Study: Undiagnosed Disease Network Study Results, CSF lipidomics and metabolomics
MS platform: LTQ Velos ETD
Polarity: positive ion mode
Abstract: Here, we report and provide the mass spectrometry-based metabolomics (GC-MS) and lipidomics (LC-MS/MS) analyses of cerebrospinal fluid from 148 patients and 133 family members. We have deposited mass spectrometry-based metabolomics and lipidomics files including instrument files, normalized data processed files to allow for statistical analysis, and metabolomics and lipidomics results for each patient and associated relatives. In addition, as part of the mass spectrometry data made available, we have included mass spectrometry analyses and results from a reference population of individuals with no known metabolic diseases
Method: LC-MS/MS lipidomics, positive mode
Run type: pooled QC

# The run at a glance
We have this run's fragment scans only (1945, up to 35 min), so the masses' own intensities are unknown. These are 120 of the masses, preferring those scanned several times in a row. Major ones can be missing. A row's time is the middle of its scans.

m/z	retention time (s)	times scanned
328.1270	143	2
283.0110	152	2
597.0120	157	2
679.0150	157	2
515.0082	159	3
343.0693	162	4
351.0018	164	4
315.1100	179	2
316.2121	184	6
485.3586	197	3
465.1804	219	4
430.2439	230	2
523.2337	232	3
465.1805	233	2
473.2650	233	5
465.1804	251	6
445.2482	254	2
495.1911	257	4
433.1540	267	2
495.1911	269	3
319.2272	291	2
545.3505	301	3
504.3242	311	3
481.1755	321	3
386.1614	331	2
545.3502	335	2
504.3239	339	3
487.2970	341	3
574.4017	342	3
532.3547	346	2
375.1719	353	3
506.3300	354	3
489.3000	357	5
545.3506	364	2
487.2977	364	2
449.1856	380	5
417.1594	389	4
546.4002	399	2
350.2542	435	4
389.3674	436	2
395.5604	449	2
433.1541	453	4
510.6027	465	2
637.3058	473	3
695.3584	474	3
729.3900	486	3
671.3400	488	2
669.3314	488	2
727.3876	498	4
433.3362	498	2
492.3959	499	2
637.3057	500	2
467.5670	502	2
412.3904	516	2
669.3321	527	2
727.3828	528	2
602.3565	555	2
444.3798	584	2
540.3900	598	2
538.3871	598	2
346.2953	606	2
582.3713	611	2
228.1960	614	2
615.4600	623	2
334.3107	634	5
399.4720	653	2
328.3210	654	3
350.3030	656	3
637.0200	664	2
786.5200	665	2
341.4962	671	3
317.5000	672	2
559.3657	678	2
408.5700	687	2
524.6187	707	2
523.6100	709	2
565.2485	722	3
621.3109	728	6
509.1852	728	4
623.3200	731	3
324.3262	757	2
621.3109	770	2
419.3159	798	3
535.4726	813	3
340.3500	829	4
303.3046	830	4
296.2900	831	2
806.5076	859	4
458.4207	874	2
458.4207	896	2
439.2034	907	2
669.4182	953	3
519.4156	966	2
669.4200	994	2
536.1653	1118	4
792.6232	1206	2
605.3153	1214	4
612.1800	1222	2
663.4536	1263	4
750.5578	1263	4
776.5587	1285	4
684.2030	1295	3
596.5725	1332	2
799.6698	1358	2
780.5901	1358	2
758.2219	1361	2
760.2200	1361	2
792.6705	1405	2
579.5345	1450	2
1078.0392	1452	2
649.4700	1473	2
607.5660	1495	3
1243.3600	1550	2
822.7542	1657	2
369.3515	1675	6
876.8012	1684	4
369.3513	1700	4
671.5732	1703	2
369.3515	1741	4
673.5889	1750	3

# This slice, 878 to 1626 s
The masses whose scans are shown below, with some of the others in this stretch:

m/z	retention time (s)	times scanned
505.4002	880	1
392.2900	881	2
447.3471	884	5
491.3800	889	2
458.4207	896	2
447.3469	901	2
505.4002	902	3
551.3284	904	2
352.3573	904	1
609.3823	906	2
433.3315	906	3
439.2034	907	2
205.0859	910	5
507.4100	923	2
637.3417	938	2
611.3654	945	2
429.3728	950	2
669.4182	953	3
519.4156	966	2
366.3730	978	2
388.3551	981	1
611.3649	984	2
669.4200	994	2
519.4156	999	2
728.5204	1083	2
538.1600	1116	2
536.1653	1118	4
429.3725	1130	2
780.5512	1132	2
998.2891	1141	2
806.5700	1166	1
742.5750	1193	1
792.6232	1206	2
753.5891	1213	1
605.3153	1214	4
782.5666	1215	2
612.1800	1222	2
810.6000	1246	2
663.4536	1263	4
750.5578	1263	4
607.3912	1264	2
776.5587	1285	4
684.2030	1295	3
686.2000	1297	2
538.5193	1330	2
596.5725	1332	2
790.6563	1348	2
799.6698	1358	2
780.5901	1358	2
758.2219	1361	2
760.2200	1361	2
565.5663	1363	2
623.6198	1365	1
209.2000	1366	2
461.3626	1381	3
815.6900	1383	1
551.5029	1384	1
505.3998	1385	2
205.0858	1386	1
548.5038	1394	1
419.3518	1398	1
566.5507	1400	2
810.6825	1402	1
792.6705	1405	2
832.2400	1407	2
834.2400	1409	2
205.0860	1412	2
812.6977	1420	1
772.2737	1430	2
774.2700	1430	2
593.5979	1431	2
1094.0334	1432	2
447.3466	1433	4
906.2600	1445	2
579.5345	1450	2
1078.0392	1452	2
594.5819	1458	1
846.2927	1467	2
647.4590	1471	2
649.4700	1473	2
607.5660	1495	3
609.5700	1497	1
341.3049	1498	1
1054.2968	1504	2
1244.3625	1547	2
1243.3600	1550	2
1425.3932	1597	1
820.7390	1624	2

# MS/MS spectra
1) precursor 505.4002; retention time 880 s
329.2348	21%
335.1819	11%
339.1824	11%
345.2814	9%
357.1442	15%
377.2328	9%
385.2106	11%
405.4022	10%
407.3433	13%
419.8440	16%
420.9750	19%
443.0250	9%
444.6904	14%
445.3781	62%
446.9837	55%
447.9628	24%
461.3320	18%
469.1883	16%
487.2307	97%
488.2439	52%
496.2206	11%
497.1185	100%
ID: Ion formula probably C30H53N2O4+. This scan alone may not settle the call. Some main peaks are unassigned, so the spectrum may be mixed.

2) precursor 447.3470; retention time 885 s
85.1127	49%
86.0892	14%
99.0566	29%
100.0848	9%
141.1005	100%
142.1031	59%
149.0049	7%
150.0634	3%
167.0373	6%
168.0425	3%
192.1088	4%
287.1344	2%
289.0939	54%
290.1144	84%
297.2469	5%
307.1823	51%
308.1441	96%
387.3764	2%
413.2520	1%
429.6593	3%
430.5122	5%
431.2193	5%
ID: Ion formula probably C28H47O4+. This scan alone may not settle the call. Some main peaks are unassigned, so the spectrum may be mixed.

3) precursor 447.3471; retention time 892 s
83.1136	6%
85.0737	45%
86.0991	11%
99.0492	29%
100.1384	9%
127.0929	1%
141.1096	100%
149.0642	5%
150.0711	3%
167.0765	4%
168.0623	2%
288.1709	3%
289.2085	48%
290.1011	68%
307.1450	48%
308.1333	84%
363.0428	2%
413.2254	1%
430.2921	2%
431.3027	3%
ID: Ion formula probably C28H47O4+. This scan alone may not settle the call. Some main peaks are unassigned, so the spectrum may be mixed.

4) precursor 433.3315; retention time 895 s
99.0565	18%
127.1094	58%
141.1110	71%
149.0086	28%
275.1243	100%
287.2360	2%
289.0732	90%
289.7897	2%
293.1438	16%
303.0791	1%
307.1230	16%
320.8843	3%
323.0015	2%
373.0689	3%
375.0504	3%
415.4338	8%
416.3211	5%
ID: Ion formula C27H45O4+; adduct and structure open. This scan alone may not settle the call. Some main peaks are unassigned, so the spectrum may be mixed.

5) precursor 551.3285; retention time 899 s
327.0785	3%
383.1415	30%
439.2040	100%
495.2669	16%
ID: Mass differences fit C4H8 to 495.2669. [M+H]+ of C34H47O4P; best candidate, uncertain: bis(2,4-ditert-butylphenyl) phenyl phosphate, CC(C)(C)c1ccc(OP(=O)(Oc2ccccc2)Oc2ccc(C(C)(C)C)cc2C(C)(C)C)c(C(C)(C)C)c1. Likely class: Organic phosphoric acids and derivatives.
Chance of each structure for C34H47O4P [M+H]+: bis(2,4-ditert-butylphenyl) phenyl phosphate, CC(C)(C)c1ccc(OP(=O)(Oc2ccccc2)Oc2ccc(C(C)(C)C)cc2C(C)(C)C)c(C(C)(C)C)c1: 0.55 | none of these: 0.45

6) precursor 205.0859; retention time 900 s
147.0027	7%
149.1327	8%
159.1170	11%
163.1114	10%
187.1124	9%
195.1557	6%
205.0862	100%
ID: Ion formula probably C12H13O3+. This scan alone may not settle the call.

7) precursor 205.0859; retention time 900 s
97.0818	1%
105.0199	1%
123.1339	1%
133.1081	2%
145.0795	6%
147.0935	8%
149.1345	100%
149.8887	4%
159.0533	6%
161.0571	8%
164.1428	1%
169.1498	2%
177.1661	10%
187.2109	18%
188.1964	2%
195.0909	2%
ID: Ion formula probably C12H13O3+. This scan alone may not settle the call. Some main peaks are unassigned, so the spectrum may be mixed.

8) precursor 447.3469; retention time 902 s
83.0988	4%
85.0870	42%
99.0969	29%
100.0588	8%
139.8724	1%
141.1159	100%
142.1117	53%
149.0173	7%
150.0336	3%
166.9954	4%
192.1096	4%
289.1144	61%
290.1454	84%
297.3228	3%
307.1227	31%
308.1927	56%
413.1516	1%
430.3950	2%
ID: Ion formula probably C28H47O4+. This scan alone may not settle the call. Some main peaks are unassigned, so the spectrum may be mixed.

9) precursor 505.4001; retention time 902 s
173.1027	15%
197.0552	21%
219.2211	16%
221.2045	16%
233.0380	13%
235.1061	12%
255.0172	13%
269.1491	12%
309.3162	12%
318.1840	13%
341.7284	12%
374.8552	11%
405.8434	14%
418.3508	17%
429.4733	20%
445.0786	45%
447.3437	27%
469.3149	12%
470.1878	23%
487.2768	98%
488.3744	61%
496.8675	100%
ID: Mass differences fit NH3 to 488.3744. Peaks explained: 488.3744 C30H50NO4+, 309.3162 C21H41O+, 269.1491 C13H21N2O4+, 197.0552 C8H9N2O4+. Ion formula probably C30H53N2O4+. Some main peaks are unassigned, so the spectrum may be mixed.

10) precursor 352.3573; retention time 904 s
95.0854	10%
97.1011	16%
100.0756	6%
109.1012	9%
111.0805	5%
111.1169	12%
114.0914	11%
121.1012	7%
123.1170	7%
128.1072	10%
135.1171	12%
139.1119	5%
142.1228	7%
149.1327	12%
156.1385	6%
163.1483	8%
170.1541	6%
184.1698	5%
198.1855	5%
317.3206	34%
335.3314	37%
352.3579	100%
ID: Mass differences fit NH3 to 335.3314, H2O + NH3 to 317.3206. A weak lead: FA 23:1 amide, C23H45NO, [M+H]+.

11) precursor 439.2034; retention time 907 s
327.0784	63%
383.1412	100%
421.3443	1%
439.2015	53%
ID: Mass differences fit C4H8 to 383.1412. Fragments: 383.1412 C22H24O4P+, 327.0784 C18H16O4P+. Likely formula C26H31O4P ([M+H]+, ion C26H32O4P+).

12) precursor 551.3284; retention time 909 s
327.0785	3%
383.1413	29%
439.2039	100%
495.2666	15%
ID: Mass differences fit C4H8 to 495.2666. [M+H]+ of C34H47O4P; best candidate, uncertain: bis(2,4-ditert-butylphenyl) phenyl phosphate, CC(C)(C)c1ccc(OP(=O)(Oc2ccccc2)Oc2ccc(C(C)(C)C)cc2C(C)(C)C)c(C(C)(C)C)c1. Likely class: Organic phosphoric acids and derivatives.
Chance of each structure for C34H47O4P [M+H]+: bis(2,4-ditert-butylphenyl) phenyl phosphate, CC(C)(C)c1ccc(OP(=O)(Oc2ccccc2)Oc2ccc(C(C)(C)C)cc2C(C)(C)C)c(C(C)(C)C)c1: 0.55 | none of these: 0.45

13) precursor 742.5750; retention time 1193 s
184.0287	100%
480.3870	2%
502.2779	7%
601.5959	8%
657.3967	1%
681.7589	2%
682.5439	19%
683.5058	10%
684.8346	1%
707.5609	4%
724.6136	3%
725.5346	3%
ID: Ion formula probably C42H81NO7P+. This scan alone may not settle the call.

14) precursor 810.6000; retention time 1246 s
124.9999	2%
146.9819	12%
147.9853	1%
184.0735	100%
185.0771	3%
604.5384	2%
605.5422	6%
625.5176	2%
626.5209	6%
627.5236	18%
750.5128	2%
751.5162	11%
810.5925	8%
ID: Likely formula C46H84NO8P ([M+H]+, ion C46H85NO8P+). Likely class: Glycerophospholipids.

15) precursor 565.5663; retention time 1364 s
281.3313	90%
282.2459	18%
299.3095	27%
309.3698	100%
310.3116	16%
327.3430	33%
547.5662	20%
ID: Ion formula probably C36H73N2O2+. Some main peaks are unassigned, so the spectrum may be mixed.

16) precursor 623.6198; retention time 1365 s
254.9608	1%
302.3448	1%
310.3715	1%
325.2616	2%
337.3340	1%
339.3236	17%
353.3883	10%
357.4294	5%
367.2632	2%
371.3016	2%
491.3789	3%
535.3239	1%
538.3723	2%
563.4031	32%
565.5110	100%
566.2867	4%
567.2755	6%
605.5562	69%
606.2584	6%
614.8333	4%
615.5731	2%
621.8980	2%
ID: Reads as inorganic or metal-containing ion. This scan alone may not settle the call.

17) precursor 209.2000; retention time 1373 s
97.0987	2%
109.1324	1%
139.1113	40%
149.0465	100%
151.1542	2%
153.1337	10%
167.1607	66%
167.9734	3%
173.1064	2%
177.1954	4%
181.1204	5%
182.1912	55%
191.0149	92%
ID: Reads as siloxane background ion.

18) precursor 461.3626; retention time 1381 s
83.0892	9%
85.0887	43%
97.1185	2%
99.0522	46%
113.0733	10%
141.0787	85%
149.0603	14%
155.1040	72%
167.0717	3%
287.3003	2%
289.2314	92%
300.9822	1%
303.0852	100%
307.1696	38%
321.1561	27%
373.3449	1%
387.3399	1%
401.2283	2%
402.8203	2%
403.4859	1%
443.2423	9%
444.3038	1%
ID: Ion formula C29H49O4+; adduct and structure open. This scan alone may not settle the call. Some main peaks are unassigned, so the spectrum may be mixed.

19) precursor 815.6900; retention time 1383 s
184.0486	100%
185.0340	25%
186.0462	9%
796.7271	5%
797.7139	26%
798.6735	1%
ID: Ion formula probably C47H94N2O6P+. The selected precursor is its M+2 isotope peak.

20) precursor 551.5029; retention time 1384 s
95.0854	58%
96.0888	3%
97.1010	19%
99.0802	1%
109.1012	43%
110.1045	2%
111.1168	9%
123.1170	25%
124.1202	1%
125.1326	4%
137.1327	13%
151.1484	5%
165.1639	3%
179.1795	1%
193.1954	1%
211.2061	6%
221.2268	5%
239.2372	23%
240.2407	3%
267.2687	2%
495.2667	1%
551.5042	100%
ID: Ion formula C35H67O4+; adduct and structure open. Likely class: Glycerolipids.

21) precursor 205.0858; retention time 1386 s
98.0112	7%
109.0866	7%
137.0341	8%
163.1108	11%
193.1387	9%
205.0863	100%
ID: Ion formula probably C12H13O3+.

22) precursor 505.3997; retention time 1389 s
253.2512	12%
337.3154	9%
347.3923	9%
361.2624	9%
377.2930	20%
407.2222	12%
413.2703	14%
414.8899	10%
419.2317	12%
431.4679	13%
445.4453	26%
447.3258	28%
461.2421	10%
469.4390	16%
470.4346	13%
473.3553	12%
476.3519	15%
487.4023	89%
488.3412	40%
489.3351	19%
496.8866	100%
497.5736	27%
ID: Ion formula probably C30H53N2O4+. This scan alone may not settle the call.

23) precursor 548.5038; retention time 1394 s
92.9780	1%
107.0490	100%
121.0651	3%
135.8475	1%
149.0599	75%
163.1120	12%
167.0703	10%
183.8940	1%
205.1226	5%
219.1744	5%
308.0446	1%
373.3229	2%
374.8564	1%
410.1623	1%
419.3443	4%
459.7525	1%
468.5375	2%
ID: [M+NH4]+ of C35H62O3; probably Irganox 1076, CCCCCCCCCCCCCCCCCCOC(=O)CCc1cc(C(C)(C)C)c(O)c(C(C)(C)C)c1 or a near isomer. Likely class: Fatty Acyls.

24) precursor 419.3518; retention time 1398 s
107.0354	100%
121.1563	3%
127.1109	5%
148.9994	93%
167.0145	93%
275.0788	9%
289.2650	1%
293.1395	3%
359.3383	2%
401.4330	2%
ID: Ion formula probably C27H47O3+. This scan alone may not settle the call. Some main peaks are unassigned, so the spectrum may be mixed.

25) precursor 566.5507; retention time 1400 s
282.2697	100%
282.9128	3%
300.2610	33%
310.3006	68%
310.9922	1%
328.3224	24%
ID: Ion formula C36H72NO3+; adduct and structure open. This scan alone may not settle the call. Some main peaks are unassigned, so the spectrum may be mixed.

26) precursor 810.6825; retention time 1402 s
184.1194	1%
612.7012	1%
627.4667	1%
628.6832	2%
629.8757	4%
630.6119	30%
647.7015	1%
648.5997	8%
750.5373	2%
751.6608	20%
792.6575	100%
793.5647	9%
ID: Ion formula probably C48H92NO8+. This scan alone may not settle the call. Some main peaks are unassigned, so the spectrum may be mixed.

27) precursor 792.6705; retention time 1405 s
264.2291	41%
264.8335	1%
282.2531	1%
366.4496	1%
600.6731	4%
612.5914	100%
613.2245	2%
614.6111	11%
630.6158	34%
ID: A weak lead: HexCer 42:2;O2, C48H91NO8, [M+H-H2O]+. This scan alone may not settle the call.

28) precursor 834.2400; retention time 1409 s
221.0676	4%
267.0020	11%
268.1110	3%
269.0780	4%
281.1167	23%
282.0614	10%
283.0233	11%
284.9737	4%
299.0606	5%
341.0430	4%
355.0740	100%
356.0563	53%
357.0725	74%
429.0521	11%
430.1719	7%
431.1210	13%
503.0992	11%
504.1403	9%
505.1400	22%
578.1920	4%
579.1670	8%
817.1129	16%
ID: Reads as siloxane background ion. This scan alone may not settle the call.

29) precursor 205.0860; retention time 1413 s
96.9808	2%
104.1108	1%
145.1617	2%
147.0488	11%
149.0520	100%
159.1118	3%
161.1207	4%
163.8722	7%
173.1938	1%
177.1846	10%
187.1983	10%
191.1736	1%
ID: Ion formula probably C12H13O3+. This scan alone may not settle the call. Some main peaks are unassigned, so the spectrum may be mixed.

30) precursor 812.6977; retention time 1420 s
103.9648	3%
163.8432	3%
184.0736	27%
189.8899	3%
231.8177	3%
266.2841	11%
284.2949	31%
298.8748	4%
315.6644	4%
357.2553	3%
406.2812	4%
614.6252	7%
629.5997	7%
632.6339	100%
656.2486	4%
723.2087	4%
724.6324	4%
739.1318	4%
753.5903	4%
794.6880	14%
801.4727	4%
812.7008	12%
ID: Mass differences fit H2O to 794.6880, C6H12O6 to 632.6339. Fragment formulas: 794.6880 C48H92NO7+, 632.6339 C42H82NO2+, 284.2949 C18H38NO+. A weak lead: HexCer 42:1;O2, C48H93NO8, [M+H]+.

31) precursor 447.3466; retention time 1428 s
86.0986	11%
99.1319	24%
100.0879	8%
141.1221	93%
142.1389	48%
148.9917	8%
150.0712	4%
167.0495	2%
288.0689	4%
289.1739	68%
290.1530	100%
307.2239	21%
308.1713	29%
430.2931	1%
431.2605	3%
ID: Ion formula probably C28H47O4+. Some main peaks are unassigned, so the spectrum may be mixed.

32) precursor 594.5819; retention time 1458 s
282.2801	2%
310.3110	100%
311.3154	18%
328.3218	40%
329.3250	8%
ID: Likely formula C38H75NO3 ([M+H]+, ion C38H76NO3+). Likely class: Fatty Acyls.
Chance of each structure for C38H75NO3 [M+H]+: 2-(octadecanoylamino)ethyl octadecanoate, CCCCCCCCCCCCCCCCCC(=O)NCCOC(=O)CCCCCCCCCCCCCCCCC: 0.18 | N-(2-hydroxyethyl)-N-octadecanoyloctadecanamide, CCCCCCCCCCCCCCCCCC(=O)N(CCO)C(=O)CCCCCCCCCCCCCCCCC: 0.03 | none of these: 0.79

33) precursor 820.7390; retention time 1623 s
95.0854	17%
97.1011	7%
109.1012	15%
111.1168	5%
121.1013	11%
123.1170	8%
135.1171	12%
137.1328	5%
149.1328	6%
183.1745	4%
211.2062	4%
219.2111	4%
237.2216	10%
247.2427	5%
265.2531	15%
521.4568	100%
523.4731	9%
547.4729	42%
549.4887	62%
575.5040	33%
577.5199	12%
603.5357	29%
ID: Peaks explained: 575.5040 C37H67O4+, 549.4887 C35H65O4+, 547.4729 C35H63O4+, 521.4568 C33H61O4+. Lipid: TG 48:2 (C51H94O6, [M+NH4]+). Only the total of carbons and double bonds is known.

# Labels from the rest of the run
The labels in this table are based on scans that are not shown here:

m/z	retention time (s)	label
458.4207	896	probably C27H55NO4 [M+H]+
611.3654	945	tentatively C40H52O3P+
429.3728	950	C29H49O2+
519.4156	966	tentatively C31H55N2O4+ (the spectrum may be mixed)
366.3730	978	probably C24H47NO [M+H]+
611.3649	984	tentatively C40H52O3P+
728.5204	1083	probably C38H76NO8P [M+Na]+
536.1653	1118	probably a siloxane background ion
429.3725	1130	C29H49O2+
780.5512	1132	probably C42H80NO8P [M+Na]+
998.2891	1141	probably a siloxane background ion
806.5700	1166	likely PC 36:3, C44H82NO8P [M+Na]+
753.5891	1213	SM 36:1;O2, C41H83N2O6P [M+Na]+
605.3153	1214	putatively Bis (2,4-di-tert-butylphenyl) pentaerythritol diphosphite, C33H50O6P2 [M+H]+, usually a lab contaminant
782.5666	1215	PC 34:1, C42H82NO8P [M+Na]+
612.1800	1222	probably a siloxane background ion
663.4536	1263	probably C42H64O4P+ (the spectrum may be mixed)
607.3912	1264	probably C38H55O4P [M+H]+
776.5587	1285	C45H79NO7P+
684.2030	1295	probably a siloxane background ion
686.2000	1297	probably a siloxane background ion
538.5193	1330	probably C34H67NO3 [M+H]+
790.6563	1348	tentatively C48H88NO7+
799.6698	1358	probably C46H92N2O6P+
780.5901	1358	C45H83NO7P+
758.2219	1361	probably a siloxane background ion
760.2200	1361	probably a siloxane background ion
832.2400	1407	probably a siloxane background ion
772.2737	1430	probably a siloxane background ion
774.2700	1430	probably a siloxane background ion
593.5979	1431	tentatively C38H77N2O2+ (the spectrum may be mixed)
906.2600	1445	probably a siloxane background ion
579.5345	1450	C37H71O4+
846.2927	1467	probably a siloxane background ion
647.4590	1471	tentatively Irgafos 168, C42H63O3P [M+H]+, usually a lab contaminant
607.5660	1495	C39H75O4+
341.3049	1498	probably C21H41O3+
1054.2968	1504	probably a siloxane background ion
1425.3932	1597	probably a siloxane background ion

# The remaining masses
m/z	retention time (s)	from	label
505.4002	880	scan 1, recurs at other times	tentatively C30H53N2O4+ (the spectrum may be mixed) (perhaps background, or a peak's tail)
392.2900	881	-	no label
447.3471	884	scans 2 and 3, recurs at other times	tentatively C28H47O4+ (the spectrum may be mixed) (perhaps background, or a peak's tail)
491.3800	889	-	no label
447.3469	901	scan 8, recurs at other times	tentatively C28H47O4+ (the spectrum may be mixed) (perhaps background, or a peak's tail)
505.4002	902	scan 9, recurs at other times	tentatively C30H53N2O4+ (the spectrum may be mixed) (perhaps background, or a peak's tail)
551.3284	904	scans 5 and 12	tentatively bis(2,4-ditert-butylphenyl) phenyl phosphate, C34H47O4P [M+H]+, usually a lab contaminant
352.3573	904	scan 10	tentatively FA 23:1 amide, C23H45NO [M+H]+, usually a lab contaminant
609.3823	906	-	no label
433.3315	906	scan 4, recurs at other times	probably C27H45O4+ (the spectrum may be mixed) (perhaps background, or a peak's tail)
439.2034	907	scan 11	probably C26H31O4P [M+H]+
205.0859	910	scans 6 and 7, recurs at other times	tentatively C12H13O3+ (perhaps background, or a peak's tail)
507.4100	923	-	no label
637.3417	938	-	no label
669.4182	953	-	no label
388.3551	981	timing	probably [M+Na]+ of the molecule that gives 366.3730 (C24H47NO)
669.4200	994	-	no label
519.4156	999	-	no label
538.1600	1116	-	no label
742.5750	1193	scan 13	tentatively C42H81NO7P+
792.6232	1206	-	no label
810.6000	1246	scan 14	probably C46H84NO8P [M+H]+
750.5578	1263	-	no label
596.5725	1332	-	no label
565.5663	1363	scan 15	tentatively C36H73N2O2+ (the spectrum may be mixed)
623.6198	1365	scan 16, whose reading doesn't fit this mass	no label
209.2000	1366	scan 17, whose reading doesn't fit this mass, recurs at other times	no label (perhaps background, or a peak's tail)
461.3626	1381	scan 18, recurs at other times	probably C29H49O4+ (the spectrum may be mixed) (perhaps background, or a peak's tail)
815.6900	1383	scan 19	perhaps an isotope peak of C47H94N2O6P+
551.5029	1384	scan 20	C35H67O4+
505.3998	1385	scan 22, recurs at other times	tentatively C30H53N2O4+ (perhaps background, or a peak's tail)
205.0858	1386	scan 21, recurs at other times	tentatively C12H13O3+ (perhaps background, or a peak's tail)
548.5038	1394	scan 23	likely Irganox 1076 or an isomer, C35H62O3 [M+NH4]+, usually a lab contaminant
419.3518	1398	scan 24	tentatively C27H47O3+ (the spectrum may be mixed)
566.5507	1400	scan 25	probably C36H72NO3+ (the spectrum may be mixed)
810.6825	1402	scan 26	tentatively C48H92NO8+ (the spectrum may be mixed)
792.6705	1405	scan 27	tentatively HexCer 42:2;O2, C48H91NO8 [M+H-H2O]+
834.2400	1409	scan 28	probably a siloxane background ion
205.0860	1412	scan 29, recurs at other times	tentatively C12H13O3+ (the spectrum may be mixed) (perhaps background, or a peak's tail)
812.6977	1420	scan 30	tentatively HexCer 42:1;O2, C48H93NO8 [M+H]+
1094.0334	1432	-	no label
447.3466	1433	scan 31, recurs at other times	tentatively C28H47O4+ (the spectrum may be mixed) (perhaps background, or a peak's tail)
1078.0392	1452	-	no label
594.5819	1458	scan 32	probably C38H75NO3 [M+H]+
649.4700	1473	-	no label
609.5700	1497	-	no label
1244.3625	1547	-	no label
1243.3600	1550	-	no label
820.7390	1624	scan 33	TG 48:2, C51H94O6 [M+NH4]+

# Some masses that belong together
- At 978 s, 2 masses probably come from one molecule, C24H47NO: 366.3730 [M+H]+ and 388.3551 [M+Na]+.